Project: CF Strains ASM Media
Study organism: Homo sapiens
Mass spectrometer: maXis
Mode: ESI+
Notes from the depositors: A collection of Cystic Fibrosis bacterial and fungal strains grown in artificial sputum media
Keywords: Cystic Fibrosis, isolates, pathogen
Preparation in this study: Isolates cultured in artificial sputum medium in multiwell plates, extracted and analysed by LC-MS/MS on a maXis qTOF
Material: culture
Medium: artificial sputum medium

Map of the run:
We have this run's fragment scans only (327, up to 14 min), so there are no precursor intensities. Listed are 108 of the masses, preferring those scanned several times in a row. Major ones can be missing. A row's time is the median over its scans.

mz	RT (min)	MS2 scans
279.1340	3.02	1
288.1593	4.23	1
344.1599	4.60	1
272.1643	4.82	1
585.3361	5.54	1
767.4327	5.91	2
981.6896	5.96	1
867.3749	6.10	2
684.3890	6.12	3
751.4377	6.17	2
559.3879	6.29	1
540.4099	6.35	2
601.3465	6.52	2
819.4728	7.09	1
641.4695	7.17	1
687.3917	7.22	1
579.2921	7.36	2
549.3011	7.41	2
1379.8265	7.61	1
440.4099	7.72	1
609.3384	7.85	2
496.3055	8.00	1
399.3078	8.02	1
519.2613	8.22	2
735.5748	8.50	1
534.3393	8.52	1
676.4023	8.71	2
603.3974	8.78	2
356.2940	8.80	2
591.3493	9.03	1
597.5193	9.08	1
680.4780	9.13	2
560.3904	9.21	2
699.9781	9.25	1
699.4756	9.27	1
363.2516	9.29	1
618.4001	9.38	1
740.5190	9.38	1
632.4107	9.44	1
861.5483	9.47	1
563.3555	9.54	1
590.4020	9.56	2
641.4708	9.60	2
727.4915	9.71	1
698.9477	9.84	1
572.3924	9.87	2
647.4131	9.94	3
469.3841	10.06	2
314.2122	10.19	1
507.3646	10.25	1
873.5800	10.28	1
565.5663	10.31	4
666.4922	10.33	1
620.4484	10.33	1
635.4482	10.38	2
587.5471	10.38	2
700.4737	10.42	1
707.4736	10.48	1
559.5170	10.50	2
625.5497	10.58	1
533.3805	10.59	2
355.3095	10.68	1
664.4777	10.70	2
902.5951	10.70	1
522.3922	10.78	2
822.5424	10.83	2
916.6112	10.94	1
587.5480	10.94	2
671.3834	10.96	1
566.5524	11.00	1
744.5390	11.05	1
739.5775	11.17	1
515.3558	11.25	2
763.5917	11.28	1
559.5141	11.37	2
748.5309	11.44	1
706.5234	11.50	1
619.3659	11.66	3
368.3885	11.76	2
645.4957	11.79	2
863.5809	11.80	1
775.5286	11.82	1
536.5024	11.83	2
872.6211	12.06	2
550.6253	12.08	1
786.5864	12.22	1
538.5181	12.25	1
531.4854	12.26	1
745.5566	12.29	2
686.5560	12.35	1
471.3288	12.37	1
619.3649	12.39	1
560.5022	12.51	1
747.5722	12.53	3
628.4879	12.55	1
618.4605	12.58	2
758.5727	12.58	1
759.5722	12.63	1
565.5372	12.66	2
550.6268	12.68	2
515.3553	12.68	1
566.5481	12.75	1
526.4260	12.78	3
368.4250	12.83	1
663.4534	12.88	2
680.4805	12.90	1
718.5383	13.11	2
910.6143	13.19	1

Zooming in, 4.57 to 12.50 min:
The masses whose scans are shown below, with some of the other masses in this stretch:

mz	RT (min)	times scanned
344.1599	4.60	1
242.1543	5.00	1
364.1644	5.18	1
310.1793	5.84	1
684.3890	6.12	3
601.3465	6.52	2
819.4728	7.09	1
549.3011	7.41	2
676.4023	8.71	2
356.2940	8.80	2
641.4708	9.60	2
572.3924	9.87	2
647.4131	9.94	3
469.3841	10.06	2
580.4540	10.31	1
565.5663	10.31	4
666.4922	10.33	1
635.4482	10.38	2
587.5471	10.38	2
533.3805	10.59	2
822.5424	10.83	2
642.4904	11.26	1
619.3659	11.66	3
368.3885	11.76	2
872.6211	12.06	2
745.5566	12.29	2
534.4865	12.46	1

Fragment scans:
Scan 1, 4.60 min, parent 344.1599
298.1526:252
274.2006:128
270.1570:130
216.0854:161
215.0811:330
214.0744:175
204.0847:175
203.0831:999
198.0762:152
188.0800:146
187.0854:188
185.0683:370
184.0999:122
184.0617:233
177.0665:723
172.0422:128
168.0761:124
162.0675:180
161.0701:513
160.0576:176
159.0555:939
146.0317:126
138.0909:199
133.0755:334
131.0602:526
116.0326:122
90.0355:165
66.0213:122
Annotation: Best ion formula, uncertain: C18H22N3O4+. Estimated probability 0.58.
Peak formulas, by exact mass:
  131.0602 C8H7N2+
  133.0755 C8H9N2+
  138.0909 C8H12NO+
  159.0555 C9H7N2O+
  161.0701 C9H9N2O+
  168.0761 C7H10N3O2+
  177.0665 C9H9N2O2+
  184.0617 C8H10NO4+
  187.0854 C11H11N2O+
  198.0762 C9H12NO4+
  203.0831 C11H11N2O2+
  215.0811 C12H11N2O2+
  298.1526 C17H20N3O2+

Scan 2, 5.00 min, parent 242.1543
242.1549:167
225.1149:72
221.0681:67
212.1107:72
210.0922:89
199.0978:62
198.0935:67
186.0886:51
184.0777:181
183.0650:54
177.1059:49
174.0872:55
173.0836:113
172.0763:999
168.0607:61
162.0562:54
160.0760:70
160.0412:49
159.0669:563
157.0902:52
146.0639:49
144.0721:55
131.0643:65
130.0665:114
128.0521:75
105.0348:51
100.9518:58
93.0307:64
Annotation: The ion is C16H20NO+. Estimated probability 1.00. Class: Quinolines and derivatives.
Peak formulas, by exact mass:
  105.0348 C7H5O+
  130.0665 C9H8N+
  160.0760 C10H10NO+
  172.0763 C11H10NO+
  242.1549 C16H20NO+ (precursor)

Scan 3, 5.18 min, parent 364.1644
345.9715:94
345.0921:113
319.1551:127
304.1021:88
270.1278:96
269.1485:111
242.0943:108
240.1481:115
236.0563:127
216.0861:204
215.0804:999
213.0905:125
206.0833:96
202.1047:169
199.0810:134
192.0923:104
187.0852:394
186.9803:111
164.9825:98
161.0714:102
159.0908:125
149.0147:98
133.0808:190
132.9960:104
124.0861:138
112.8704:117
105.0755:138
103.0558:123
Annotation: Ion C21H22N3O3+, likely [M+H]+ of C21H21N3O3; structure open. A better scan would help confirm this. Estimated probability 0.70.
Peak formulas, by exact mass:
  124.0861 C6H10N3+
  159.0908 C10H11N2+
  161.0714 C9H9N2O+
  187.0852 C11H11N2O+
  213.0905 C14H13O2+
  215.0804 C12H11N2O2+
  240.1481 C15H18N3+
  270.1278 C20H16N+

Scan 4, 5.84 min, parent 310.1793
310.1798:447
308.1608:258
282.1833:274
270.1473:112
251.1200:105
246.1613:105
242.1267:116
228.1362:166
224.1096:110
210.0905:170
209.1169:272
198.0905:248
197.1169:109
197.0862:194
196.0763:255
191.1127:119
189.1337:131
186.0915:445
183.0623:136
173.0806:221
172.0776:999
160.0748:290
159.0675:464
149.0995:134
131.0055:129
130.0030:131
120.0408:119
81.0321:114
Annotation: Best ion formula, uncertain: C20H24NO2+.

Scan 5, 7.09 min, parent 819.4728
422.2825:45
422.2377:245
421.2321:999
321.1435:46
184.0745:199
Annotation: The ion is C36H78NaO14P2+. Estimated probability 0.97. Class: Organic phosphoric acids and derivatives.

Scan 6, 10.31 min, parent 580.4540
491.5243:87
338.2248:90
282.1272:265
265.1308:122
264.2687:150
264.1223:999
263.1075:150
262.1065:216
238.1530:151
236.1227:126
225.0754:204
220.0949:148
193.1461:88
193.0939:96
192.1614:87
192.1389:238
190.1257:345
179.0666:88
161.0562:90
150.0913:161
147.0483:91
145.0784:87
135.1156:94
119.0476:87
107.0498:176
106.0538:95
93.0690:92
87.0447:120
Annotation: Low-mass fragments fit 87.0447 C4H7O2+.

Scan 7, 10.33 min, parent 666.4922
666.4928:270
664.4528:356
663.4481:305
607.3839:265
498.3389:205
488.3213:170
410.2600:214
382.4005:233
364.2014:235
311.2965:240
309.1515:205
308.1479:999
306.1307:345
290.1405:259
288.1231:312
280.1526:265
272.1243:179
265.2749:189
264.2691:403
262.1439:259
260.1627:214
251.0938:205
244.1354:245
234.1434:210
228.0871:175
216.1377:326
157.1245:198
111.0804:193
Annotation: Likely the lipid HexCer 30:1;O2 (C36H69NO8, [M+Na]+). Estimated probability 0.77.
Peak formulas, by exact mass:
  111.0804 C7H11O+
  228.0871 C10H14NO5+
  262.1439 C15H20NO3+
  264.2691 C18H34N+
  290.1405 C16H20NO4+
  311.2965 C20H39O2+
  666.4928 C36H69NNaO8+ (precursor)

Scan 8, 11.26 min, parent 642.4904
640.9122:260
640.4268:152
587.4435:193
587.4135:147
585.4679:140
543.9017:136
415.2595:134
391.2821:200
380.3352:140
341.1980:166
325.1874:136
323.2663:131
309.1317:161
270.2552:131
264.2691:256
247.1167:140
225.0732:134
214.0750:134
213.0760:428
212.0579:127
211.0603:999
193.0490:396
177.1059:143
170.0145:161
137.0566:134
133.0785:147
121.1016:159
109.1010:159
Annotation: Low-mass fragments fit 121.1016 C9H13+, 109.1010 C8H13+.

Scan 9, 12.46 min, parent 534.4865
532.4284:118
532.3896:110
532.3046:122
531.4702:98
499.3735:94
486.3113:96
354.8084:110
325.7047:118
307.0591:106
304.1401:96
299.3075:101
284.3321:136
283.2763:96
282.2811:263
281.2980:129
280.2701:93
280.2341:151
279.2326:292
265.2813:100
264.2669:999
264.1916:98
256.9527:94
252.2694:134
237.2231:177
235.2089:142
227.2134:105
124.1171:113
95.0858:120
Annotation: The fragments point to ceramide: Cer 18:1;O2/16:2, C34H63NO3, [M+H]+.
Peak formulas, by exact mass:
  95.0858 C7H11+
  237.2231 C16H29O+
  252.2694 C17H34N+
  264.2669 C18H34N+
  279.2326 C18H31O2+
  282.2811 C18H36NO+
  284.3321 C19H42N+

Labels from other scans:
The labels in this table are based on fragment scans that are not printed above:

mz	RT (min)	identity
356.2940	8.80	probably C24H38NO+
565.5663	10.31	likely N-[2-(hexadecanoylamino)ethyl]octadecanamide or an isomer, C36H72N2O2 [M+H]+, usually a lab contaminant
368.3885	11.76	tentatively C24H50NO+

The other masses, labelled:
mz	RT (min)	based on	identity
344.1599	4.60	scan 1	tentatively C18H22N3O4+
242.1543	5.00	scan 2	C16H20NO+
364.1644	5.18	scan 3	probably C21H21N3O3 [M+H]+
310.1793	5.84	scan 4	tentatively C20H24NO2+
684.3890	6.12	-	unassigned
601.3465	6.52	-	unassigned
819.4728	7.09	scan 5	C36H78NaO14P2+
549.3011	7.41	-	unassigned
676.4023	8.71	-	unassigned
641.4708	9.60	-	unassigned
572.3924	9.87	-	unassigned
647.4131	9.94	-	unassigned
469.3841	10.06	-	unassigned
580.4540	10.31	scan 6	unassigned
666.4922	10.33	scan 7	likely HexCer 30:1;O2, C36H69NO8 [M+Na]+
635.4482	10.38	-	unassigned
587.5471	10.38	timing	probably [M+Na]+ of the molecule that gives 565.5663 (likely N-[2-(hexadecanoylamino)ethyl]octadecanamide or an isomer), usually a lab contaminant
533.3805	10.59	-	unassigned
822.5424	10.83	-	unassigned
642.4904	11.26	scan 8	unassigned
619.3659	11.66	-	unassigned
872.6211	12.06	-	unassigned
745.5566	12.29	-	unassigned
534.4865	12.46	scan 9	Cer 18:1;O2/16:2, C34H63NO3 [M+H]+

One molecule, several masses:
- At 10.31 min, 2 masses probably come from one molecule, likely N-[2-(hexadecanoylamino)ethyl]octadecanamide or an isomer (C36H72N2O2), usually a lab contaminant: 565.5663 [M+H]+ and 587.5471 [M+Na]+.